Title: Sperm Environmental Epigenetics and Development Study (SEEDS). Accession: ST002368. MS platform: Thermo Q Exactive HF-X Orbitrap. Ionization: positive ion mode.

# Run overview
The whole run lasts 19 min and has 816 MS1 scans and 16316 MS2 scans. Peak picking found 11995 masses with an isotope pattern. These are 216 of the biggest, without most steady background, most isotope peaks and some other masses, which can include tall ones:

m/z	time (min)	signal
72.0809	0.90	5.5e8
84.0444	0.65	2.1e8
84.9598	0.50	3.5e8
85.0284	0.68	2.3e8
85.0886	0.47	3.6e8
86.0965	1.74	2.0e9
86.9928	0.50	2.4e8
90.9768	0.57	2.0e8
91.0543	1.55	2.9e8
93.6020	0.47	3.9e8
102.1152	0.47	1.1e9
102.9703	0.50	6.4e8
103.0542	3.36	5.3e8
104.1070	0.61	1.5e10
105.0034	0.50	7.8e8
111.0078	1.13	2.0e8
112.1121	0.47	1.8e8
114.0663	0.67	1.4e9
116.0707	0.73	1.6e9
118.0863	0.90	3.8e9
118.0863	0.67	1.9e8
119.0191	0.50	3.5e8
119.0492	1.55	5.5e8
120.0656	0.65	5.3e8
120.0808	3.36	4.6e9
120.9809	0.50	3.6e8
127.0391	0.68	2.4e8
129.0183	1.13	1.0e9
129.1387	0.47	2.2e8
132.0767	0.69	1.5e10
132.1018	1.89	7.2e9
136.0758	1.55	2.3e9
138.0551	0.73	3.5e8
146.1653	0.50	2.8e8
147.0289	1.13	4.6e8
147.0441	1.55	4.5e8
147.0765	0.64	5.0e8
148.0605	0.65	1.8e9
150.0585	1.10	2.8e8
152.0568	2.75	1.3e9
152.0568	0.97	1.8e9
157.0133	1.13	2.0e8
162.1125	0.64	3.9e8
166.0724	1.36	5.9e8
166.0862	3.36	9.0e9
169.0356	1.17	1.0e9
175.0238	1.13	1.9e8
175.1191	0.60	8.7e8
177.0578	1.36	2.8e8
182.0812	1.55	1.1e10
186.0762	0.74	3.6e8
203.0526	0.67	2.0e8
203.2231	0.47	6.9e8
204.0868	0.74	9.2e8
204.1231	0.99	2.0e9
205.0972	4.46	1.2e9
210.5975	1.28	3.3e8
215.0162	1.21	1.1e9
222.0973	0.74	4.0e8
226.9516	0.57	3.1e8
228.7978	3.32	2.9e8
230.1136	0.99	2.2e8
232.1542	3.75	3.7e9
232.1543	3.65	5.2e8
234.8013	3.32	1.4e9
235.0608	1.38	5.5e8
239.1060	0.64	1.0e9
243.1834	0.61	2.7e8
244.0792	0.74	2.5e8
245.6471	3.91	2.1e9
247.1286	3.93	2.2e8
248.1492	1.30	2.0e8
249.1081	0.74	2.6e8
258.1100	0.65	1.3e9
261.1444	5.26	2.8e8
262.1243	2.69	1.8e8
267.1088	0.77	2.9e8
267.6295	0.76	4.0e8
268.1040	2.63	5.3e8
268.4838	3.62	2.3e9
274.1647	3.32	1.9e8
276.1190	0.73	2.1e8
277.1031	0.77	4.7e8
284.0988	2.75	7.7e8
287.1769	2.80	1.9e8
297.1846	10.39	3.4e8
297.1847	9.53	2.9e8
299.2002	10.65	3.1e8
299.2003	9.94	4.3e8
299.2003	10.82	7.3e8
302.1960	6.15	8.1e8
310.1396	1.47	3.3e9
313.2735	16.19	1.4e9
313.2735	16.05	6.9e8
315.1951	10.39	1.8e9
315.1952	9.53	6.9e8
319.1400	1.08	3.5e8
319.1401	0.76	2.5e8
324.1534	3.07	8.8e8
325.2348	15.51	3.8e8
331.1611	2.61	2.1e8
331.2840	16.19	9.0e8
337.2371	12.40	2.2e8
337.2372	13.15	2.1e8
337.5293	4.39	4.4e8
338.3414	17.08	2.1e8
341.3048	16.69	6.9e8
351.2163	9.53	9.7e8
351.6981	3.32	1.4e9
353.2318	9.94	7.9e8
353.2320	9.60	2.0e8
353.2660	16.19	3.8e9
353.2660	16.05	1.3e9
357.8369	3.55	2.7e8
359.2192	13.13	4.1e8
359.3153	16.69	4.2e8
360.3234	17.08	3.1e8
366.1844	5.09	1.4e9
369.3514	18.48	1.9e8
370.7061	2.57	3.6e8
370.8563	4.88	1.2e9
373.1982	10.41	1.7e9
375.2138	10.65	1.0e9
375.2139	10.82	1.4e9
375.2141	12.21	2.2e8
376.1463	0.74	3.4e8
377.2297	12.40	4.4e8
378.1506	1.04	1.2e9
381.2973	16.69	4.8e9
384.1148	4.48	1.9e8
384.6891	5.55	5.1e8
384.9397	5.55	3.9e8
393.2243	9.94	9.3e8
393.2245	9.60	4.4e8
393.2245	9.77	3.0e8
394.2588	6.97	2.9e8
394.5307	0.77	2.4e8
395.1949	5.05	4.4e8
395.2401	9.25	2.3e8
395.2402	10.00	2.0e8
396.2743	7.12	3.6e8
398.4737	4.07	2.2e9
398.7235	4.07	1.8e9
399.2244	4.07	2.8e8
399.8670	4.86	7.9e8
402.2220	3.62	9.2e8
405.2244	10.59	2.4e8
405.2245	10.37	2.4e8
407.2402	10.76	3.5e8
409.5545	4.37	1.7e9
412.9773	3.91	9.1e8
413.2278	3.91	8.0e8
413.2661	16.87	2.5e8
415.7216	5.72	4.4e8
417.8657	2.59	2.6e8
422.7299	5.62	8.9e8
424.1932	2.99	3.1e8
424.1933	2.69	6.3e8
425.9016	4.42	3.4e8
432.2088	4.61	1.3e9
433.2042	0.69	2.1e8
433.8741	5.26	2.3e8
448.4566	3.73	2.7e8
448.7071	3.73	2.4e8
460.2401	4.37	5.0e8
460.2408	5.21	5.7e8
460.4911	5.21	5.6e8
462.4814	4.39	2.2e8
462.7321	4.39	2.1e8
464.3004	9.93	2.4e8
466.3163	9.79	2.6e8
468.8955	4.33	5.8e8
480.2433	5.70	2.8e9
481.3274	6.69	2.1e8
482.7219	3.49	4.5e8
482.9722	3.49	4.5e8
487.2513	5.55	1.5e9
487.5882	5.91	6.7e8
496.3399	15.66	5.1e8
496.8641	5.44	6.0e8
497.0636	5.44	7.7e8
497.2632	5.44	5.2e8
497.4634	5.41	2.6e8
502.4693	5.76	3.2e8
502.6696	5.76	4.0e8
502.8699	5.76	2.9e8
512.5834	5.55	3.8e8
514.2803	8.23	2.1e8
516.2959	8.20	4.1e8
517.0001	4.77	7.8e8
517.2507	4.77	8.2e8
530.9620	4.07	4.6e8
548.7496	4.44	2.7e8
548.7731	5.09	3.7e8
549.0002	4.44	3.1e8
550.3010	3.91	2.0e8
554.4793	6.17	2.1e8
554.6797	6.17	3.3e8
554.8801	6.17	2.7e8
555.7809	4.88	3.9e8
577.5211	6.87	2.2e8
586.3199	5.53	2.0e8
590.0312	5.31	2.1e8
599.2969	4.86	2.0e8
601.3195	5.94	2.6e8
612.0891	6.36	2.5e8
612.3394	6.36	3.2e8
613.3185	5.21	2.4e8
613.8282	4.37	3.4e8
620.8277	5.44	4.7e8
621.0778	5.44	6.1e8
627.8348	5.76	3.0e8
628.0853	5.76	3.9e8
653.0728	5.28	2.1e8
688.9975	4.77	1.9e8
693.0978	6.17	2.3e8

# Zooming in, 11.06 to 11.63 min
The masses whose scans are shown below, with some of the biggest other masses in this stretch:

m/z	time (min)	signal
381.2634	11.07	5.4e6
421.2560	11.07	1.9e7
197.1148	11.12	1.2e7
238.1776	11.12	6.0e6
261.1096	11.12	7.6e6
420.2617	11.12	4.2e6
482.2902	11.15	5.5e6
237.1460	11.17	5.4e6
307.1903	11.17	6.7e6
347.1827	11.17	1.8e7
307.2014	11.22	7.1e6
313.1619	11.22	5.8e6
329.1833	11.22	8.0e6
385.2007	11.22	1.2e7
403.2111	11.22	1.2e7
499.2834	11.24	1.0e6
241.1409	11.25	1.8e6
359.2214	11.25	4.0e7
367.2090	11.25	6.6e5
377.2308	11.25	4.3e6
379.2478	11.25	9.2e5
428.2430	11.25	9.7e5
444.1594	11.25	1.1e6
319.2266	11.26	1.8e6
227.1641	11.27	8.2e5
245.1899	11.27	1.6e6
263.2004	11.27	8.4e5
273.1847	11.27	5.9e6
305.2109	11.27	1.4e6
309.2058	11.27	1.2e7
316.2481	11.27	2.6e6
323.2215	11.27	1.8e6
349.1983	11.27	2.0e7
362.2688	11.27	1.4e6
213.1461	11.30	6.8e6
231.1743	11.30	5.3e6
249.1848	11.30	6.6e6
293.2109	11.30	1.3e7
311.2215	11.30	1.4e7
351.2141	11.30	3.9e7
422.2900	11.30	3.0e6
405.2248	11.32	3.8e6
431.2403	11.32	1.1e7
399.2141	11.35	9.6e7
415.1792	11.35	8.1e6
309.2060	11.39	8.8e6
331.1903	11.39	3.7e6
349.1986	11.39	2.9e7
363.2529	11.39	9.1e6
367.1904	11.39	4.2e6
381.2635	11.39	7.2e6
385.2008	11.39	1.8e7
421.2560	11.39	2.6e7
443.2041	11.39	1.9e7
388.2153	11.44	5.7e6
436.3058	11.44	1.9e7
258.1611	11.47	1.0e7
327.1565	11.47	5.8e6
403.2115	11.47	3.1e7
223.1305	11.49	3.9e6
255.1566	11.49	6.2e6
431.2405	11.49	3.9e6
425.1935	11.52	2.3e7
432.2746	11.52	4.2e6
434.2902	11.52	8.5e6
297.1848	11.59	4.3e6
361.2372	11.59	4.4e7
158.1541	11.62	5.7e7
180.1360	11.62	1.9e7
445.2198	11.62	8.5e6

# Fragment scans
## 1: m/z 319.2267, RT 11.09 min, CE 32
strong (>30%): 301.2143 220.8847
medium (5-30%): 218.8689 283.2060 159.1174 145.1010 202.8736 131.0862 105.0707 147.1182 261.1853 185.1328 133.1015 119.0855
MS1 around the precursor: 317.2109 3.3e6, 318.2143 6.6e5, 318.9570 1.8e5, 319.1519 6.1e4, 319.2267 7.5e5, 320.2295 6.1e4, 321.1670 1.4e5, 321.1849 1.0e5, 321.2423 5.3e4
Neutral losses: 2 H2O to 283.2060. Low-mass fragments fit 159.1174 C12H15+, 145.1010 C11H13+, 133.1015 C10H13+, 131.0862 C10H11+, 119.0855 C9H11+. Formula: undetermined. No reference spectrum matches.

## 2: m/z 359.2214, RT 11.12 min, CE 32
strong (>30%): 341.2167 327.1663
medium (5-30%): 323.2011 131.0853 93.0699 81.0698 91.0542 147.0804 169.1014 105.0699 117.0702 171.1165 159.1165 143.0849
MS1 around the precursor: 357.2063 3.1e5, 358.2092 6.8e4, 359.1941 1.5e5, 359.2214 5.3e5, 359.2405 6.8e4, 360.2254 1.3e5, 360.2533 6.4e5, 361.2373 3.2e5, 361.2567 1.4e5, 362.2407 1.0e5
Composition C22H31O4+; not identified further.

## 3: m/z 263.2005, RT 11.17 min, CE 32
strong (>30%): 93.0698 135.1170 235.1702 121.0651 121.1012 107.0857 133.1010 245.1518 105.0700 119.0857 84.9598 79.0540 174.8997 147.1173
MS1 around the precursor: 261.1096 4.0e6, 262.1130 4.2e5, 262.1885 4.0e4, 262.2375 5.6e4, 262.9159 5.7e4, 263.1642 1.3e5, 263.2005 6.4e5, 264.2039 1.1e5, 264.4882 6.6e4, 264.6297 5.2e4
Neutral losses: C2H4 to 235.1702. Low-mass fragments fit 147.1173 C11H15+, 135.1170 C10H15+, 133.1010 C10H13+, 121.1012 C9H13+, 121.0651 C8H9O+, 119.0857 C9H11+, 107.0857 C8H11+, 105.0700 C8H9+, 93.0698 C7H9+, 79.0540 C6H7+. Formula: undetermined. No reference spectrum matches.

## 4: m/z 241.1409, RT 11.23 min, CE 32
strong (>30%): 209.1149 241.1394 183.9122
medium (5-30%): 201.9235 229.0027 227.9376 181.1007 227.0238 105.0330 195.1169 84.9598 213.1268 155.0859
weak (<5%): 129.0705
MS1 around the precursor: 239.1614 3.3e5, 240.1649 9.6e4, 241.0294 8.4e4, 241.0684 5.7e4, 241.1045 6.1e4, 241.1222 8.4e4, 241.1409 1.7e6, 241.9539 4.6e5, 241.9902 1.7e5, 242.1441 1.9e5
Neutral losses: CH4O to 209.1149. Formula: undetermined. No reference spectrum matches.

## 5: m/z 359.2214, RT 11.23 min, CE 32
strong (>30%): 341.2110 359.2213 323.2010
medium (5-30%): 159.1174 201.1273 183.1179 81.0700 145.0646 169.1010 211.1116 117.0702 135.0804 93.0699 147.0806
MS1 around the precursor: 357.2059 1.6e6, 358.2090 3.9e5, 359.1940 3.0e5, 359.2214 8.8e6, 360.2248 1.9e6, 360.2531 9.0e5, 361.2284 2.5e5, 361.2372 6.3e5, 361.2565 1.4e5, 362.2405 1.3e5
Composition C22H31O4+; not identified further.
Assigned peaks: 359.2213 = C22H31O4+ precursor; 341.2110 = C22H29O3+ (H2O lost); 323.2010 = C22H27O2+ (2 H2O lost); 211.1116 = C15H15O+ (C7H16O3 lost); 201.1273 = C14H17O+ (C8H14O3 lost); 183.1179 = C14H15+ (C8H16O4 lost); 169.1010 = C13H13+ (C9H18O4 lost); 159.1174 = C12H15+; 147.0806 = C10H11O+; 145.0646 = C10H9O+; 135.0804 = C9H11O+; 117.0702 = C9H9+; 93.0699 = C7H9+; 81.0700 = C6H9+

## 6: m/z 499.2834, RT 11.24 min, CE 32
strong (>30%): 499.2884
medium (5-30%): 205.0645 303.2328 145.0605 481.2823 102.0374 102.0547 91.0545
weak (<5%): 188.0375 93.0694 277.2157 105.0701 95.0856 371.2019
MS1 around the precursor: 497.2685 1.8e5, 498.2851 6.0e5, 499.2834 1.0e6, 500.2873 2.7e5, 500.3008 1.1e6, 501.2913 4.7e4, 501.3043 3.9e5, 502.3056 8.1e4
Low-mass fragments fit 145.0605 C5H9N2O3+, 105.0701 C8H9+, 102.0547 C4H8NO2+, 95.0856 C7H11+, 93.0694 C7H9+, 91.0545 C7H7+. Possible markers: 91.0545 (benzyl or tropylium). Candidate ion formulas, none certain: C25H43N2O6S+, score 0.24. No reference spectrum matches.

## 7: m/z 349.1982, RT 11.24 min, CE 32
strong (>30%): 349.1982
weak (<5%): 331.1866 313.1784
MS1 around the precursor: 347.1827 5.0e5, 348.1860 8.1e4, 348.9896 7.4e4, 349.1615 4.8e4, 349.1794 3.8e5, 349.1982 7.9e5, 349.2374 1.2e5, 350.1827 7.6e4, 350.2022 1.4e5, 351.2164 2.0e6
Ion formula probably C18H30NaO5+. A better scan would help confirm this.

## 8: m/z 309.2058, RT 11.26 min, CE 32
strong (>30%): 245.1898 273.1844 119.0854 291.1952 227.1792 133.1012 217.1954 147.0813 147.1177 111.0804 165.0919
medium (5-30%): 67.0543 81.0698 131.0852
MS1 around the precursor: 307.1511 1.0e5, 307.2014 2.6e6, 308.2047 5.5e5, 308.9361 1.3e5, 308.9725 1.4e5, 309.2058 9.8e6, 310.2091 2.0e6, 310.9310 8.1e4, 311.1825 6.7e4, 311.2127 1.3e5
Composition C18H29O4+; not identified further.
Assigned peaks: 291.1952 = C18H27O3+ (H2O lost); 273.1844 = C18H25O2+ (2 H2O lost); 245.1898 = C17H25O+ (CH2O2 + H2O lost); 227.1792 = C17H23+; 217.1954 = C16H25+ (C2H4O4 lost); 165.0919 = C10H13O2+ (C8H16O2 lost); 147.1177 = C11H15+ (C7H14O4 lost); 147.0813 = C10H11O+ (C8H18O3 lost); 133.1012 = C10H13+ (C8H16O4 lost); 131.0852 = C10H11+ (C8H18O4 lost); 119.0854 = C9H11+ (C9H18O4 lost); 111.0804 = C7H11O+ (C11H18O3 lost); 81.0698 = C6H9+; 67.0543 = C5H7+

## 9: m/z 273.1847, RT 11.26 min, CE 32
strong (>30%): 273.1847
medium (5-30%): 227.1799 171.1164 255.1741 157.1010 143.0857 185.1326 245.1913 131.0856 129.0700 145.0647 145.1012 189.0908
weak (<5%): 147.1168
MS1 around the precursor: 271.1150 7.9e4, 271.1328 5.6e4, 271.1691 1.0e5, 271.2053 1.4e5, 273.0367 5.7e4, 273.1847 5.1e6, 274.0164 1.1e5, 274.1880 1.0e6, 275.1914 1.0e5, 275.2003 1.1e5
Composition C18H25O2+; not identified further.
Assigned peaks: 273.1847 = C18H25O2+ precursor; 255.1741 = C18H23O+ (H2O lost); 227.1799 = C17H23+ (CH2O2 lost); 189.0908 = C12H13O2+ (C6H12 lost); 185.1326 = C14H17+ (C4H8O2 lost); 171.1164 = C13H15+ (C5H10O2 lost); 157.1010 = C12H13+ (C6H12O2 lost); 147.1168 = C11H15+ (C7H10O2 lost); 145.1012 = C11H13+ (C7H12O2 lost); 145.0647 = C10H9O+ (C8H16O lost); 143.0857 = C11H11+ (C7H14O2 lost); 131.0856 = C10H11+ (C8H14O2 lost); 129.0700 = C10H9+ (C8H16O2 lost)

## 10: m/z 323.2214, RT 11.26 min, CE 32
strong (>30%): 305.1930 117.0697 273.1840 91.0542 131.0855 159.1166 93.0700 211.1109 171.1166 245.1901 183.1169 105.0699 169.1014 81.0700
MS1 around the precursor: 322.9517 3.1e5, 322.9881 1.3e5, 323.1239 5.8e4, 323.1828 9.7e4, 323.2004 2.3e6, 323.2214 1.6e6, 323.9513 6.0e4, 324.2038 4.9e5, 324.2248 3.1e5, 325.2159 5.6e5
Ion formula probably C19H31O4+. The spectrum may be mixed.
Assigned peaks: 245.1901 = C17H25O+ (C2H6O3 lost); 171.1166 = C13H15+; 169.1014 = C13H13+; 159.1166 = C12H15+ (C7H16O4 lost); 131.0855 = C10H11+ (C9H20O4 lost); 117.0697 = C9H9+; 105.0699 = C8H9+; 93.0700 = C7H9+; 91.0542 = C7H7+; 81.0700 = C6H9+

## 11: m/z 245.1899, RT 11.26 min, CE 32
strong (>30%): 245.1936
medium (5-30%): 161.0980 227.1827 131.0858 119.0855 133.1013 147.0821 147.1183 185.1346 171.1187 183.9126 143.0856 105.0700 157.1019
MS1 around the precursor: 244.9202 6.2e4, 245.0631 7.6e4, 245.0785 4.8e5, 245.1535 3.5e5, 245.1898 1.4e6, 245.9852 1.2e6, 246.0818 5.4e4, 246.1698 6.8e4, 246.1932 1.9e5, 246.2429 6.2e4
Elutes with scan 8, whose fragments include this mass, so it may be a piece formed before the scan. From this scan alone: Low-mass fragments fit 157.1019 C12H13+, 143.0856 C11H11+, 133.1013 C10H13+, 131.0858 C10H11+, 119.0855 C9H11+, 105.0700 C8H9+. Formula: undetermined. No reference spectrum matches.

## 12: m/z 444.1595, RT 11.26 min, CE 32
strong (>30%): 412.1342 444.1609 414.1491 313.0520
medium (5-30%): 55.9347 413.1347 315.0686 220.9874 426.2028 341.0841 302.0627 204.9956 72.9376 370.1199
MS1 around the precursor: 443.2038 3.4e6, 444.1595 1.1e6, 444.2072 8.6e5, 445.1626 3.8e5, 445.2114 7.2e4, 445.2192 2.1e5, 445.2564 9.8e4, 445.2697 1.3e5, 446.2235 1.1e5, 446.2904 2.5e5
Neutral losses: CH2O to 414.1491, CH4O to 412.1342. Candidate ion formulas, none certain: C22H26N3O5S+, score 0.10. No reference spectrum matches.

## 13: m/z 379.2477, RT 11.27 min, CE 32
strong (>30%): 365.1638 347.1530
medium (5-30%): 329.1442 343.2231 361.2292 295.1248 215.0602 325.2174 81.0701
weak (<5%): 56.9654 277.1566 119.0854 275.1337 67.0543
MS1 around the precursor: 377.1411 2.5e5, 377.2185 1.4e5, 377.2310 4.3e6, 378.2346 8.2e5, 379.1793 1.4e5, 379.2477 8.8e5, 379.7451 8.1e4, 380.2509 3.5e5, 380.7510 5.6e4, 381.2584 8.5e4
Composition C22H35O5+; not identified further. A better scan would help confirm this. Some main peaks are unassigned, so the spectrum may be mixed.

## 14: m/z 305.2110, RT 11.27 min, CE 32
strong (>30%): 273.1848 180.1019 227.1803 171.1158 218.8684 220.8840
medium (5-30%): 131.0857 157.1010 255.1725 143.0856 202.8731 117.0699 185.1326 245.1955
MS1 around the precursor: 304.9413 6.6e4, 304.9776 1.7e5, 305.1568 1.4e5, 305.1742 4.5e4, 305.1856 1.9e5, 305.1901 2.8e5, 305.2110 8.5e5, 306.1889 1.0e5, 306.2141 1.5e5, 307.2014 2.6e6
Neutral losses: CH4O to 273.1848. Low-mass fragments fit 157.1010 C12H13+, 143.0856 C11H11+, 131.0857 C10H11+, 117.0699 C9H9+. Formula: undetermined. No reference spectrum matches. The spectrum may be mixed.

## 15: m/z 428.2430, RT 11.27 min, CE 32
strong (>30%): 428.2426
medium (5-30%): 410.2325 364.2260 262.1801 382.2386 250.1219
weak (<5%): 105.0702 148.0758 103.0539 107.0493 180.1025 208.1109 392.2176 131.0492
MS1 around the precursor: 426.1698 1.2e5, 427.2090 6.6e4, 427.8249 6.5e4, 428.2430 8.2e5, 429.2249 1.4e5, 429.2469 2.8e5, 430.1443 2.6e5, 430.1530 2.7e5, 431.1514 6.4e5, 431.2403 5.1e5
Composition C25H34NO5+; not identified further.
Assigned peaks: 428.2426 = C25H34NO5+ precursor; 410.2325 = C25H32NO4+ (H2O lost); 382.2386 = C24H32NO3+ (CH2O2 lost); 364.2260 = C21H32O5+•; 262.1801 = C16H24NO2+ (C9H10O3 lost); 250.1219 = C17H16NO+ (C8H18O4 lost); 180.1025 = C10H14NO2+; 148.0758 = C9H10NO+; 131.0492 = C9H7O+; 107.0493 = C7H7O+; 105.0702 = C8H9+; 103.0539 = C8H7+

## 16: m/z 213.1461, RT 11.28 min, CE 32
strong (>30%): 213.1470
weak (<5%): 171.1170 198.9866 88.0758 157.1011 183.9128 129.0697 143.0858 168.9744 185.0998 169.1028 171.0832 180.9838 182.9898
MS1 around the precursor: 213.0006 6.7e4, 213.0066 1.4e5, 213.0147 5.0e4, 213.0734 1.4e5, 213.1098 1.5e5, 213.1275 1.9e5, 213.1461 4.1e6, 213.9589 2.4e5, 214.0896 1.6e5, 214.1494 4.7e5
Formula: undetermined. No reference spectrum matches.

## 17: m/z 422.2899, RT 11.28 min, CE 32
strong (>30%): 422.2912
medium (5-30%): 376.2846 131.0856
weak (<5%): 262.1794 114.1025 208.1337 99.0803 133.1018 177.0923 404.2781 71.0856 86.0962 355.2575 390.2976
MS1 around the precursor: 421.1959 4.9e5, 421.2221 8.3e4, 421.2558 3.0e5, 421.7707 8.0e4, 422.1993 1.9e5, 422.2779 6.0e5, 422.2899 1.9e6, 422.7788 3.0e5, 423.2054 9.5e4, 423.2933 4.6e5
Likely formula C24H39NO5 ([M+H]+, ion C24H40NO5+).
Assigned peaks: 422.2912 = C24H40NO5+ precursor; 376.2846 = C23H38NO3+ (CH2O2 lost); 262.1794 = C16H24NO2+ (C8H16O3 lost); 208.1337 = C12H18NO2+; 133.1018 = C10H13+; 131.0856 = C10H11+; 99.0803 = C6H11O+; 86.0962 = C5H12N+; 71.0856 = C5H11+

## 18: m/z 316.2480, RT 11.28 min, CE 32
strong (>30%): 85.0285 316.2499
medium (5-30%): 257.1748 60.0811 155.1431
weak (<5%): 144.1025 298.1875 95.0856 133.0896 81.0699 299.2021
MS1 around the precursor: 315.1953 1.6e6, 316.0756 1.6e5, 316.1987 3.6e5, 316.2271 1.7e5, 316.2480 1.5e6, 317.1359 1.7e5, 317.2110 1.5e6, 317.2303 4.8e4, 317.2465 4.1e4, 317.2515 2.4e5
CAR 10:0, C17H33NO4, [M+H]+ (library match). Branching and the place of the chain on the backbone are not determined.
Assigned peaks: 316.2499 = C17H34NO4+ precursor; 257.1748 = C14H25O4+ (C3H9N lost); 155.1431 = C10H19O+ (C7H15NO3 lost); 144.1025 = C7H14NO2+ (C10H20O2 lost); 95.0856 = C7H11+; 85.0285 = C4H5O2+; 81.0699 = C6H9+; 60.0811 = C3H10N+

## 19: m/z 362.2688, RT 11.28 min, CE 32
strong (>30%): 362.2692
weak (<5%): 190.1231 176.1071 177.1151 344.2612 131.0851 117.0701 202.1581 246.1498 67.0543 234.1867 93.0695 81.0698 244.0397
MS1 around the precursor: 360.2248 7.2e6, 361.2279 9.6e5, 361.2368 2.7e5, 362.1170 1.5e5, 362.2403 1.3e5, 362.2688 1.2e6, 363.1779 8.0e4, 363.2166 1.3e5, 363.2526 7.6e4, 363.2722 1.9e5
Ion formula probably C22H36NO3+.
Assigned peaks: 362.2692 = C22H36NO3+ precursor; 246.1498 = C15H20NO2+ (C7H16O lost); 190.1231 = C12H16NO+ (C10H20O2 lost); 176.1071 = C11H14NO+ (C11H22O2 lost); 131.0851 = C10H11+; 117.0701 = C9H9+; 93.0695 = C7H9+; 81.0698 = C6H9+; 67.0543 = C5H7+

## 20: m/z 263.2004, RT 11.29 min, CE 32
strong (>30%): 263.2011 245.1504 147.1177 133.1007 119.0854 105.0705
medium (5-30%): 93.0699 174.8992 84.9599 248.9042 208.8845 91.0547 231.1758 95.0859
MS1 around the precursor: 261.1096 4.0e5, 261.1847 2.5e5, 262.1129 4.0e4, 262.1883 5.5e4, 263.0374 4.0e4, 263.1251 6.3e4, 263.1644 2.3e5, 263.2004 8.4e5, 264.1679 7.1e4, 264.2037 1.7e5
Low-mass fragments fit 133.1007 C10H13+, 119.0854 C9H11+, 105.0705 C8H9+, 95.0859 C7H11+, 93.0699 C7H9+, 91.0547 C7H7+. Possible markers: 91.0547 (benzyl or tropylium). Formula: undetermined. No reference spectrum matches.

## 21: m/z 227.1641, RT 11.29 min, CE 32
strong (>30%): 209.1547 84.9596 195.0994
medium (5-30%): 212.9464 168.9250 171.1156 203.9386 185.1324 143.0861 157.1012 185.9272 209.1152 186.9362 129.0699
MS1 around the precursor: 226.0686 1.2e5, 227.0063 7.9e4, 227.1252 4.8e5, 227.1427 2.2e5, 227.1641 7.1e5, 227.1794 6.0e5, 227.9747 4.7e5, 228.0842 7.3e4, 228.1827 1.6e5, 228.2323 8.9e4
Likely formula C13H22O3 ([M+H]+, ion C13H23O3+). The spectrum may be mixed.

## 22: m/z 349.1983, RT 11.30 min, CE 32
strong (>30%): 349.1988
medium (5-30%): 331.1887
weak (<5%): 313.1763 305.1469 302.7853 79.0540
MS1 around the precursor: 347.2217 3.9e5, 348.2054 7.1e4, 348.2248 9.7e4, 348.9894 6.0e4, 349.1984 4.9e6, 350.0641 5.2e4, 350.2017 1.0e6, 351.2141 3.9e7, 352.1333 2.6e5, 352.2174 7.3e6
Ion formula probably C18H30NaO5+.
Assigned peaks: 349.1988 = C18H30NaO5+ precursor; 331.1887 = C18H28NaO4+ (H2O lost); 79.0540 = C6H7+
Chance of each structure for C18H30O5 [M+Na]+: 2,3-Dinor-PGE1, CCCCCC(O)C=CC1C(O)CC(=O)C1CCCCC(=O)O 0.13; something else 0.87

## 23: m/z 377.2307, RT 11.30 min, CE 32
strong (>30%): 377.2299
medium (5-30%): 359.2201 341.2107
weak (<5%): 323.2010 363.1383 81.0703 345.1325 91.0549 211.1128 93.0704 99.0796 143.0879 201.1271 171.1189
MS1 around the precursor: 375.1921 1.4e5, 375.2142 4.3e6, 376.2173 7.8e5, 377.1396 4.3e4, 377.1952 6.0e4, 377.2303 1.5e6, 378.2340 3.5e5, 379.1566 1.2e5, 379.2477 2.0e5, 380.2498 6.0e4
Likely formula C20H34O5 ([M+Na]+, ion C20H34NaO5+). A better scan would help confirm this.
Assigned peaks: 377.2299 = C20H34NaO5+ precursor; 359.2201 = C20H32NaO4+ (H2O lost); 201.1271 = C14H17O+; 99.0796 = C6H11O+; 93.0704 = C7H9+; 91.0549 = C7H7+; 81.0703 = C6H9+
Chance of each structure for C20H34O5 [M+Na]+: dinoprost, CCCCCC(O)C=CC1C(O)CC(O)C1CC=CCCCC(=O)O 0.14; 5-F2c-IsoP, CCCCCC=CCC1C(O)CC(O)C1C=CC(O)CCCC(=O)O 0.03; CC1(O)CC23CC1CCC2C(C)(O)C1CC(O)C(C)(C)C1(O)C(O)C3 0.03; something else 0.80

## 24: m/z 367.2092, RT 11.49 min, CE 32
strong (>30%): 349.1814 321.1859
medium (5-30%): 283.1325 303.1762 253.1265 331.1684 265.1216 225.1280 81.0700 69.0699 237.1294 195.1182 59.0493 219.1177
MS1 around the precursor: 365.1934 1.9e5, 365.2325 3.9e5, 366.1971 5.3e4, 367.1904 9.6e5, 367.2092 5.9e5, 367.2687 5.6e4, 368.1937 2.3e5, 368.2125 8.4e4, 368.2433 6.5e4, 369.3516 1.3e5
Low-mass fragments fit 81.0700 C6H9+, 69.0699 C5H9+, 59.0493 C3H7O+. Formula: undetermined. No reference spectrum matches. The spectrum may be mixed.

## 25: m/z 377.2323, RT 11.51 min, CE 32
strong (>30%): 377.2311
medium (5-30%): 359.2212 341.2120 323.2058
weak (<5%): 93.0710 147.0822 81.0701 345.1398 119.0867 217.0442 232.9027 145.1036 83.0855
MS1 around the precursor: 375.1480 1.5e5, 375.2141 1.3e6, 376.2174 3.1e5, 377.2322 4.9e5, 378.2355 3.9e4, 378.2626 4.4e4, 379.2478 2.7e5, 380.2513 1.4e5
Composition C22H33O5+; not identified further.
Assigned peaks: 377.2311 = C22H33O5+ precursor; 359.2212 = C22H31O4+ (H2O lost); 341.2120 = C22H29O3+ (2 H2O lost); 83.0855 = C6H11+; 81.0701 = C6H9+

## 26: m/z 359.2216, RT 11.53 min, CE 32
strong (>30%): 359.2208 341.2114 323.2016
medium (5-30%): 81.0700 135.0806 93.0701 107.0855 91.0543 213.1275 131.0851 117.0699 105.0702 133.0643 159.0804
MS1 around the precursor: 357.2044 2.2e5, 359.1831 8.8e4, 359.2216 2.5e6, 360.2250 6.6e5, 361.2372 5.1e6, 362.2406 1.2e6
Composition C22H31O4+; not identified further.
Assigned peaks: 359.2208 = C22H31O4+ precursor; 341.2114 = C22H29O3+ (H2O lost); 323.2016 = C22H27O2+ (2 H2O lost); 213.1275 = C15H17O+ (C7H14O3 lost); 159.0804 = C11H11O+; 135.0806 = C9H11O+; 133.0643 = C9H9O+; 131.0851 = C10H11+; 117.0699 = C9H9+; 107.0855 = C8H11+; 105.0702 = C8H9+; 93.0701 = C7H9+; 91.0543 = C7H7+; 81.0700 = C6H9+

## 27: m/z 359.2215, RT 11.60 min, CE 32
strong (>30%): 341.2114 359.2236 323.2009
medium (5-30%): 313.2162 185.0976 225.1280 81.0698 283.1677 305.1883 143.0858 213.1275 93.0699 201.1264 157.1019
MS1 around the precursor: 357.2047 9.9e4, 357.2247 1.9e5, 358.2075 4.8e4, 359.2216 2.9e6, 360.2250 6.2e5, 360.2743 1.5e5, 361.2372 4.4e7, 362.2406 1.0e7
Composition C22H31O4+; not identified further.
Assigned peaks: 359.2236 = C22H31O4+ precursor; 341.2114 = C22H29O3+ (H2O lost); 323.2009 = C22H27O2+ (2 H2O lost); 313.2162 = C21H29O2+ (CH2O2 lost); 225.1280 = C16H17O+ (C6H14O3 lost); 213.1275 = C15H17O+ (C7H14O3 lost); 157.1019 = C12H13+; 143.0858 = C11H11+; 93.0699 = C7H9+; 81.0698 = C6H9+

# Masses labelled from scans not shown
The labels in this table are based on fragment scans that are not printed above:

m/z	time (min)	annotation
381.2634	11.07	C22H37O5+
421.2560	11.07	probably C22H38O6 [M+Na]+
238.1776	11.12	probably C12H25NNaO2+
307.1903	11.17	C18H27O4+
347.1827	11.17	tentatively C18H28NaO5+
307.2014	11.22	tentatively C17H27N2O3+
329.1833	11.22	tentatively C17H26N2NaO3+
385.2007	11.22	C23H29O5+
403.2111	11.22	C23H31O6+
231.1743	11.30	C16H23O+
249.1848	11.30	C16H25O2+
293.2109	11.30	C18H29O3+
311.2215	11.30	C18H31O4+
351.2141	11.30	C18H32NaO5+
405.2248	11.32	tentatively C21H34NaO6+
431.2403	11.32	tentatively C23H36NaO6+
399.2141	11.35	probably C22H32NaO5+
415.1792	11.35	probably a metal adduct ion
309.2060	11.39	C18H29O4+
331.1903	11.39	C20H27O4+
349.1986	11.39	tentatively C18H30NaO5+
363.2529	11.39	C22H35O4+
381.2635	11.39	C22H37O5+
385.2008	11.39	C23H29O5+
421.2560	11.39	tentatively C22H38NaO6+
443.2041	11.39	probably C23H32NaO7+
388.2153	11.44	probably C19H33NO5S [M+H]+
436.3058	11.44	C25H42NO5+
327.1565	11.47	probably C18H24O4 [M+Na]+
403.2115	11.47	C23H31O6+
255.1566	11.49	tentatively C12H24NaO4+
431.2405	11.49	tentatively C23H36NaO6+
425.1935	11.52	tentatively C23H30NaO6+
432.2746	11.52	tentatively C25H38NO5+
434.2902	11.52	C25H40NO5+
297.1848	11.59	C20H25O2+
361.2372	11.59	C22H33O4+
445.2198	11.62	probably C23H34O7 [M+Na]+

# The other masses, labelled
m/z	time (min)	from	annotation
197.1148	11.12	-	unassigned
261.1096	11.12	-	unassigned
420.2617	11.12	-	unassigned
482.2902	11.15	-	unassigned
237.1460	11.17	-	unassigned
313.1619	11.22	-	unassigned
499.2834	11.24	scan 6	unassigned
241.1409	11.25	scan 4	unassigned
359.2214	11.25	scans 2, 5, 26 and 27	probably C22H31O4+
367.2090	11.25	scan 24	unassigned
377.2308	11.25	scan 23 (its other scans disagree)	probably C20H34O5 [M+Na]+
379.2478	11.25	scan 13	probably C22H35O5+ (the spectrum may be mixed)
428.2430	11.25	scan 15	C25H34NO5+
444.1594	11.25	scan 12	unassigned
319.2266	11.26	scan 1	unassigned
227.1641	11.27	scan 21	probably C13H22O3 [M+H]+ (the spectrum may be mixed)
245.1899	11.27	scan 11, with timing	probably an in-source fragment of the molecule that gives 309.2058 (C18H29O4+)
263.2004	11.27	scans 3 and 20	unassigned
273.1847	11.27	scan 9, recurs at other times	C18H25O2+ (perhaps background, or a peak's tail)
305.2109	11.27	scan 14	unassigned
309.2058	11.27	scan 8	C18H29O4+
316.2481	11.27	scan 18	putatively CAR 10:0, C17H33NO4 [M+H]+
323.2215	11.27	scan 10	tentatively C19H31O4+ (the spectrum may be mixed)
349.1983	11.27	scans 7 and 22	tentatively C18H30NaO5+
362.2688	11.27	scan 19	tentatively C22H36NO3+
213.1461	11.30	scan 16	unassigned
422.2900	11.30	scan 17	probably C24H39NO5 [M+H]+
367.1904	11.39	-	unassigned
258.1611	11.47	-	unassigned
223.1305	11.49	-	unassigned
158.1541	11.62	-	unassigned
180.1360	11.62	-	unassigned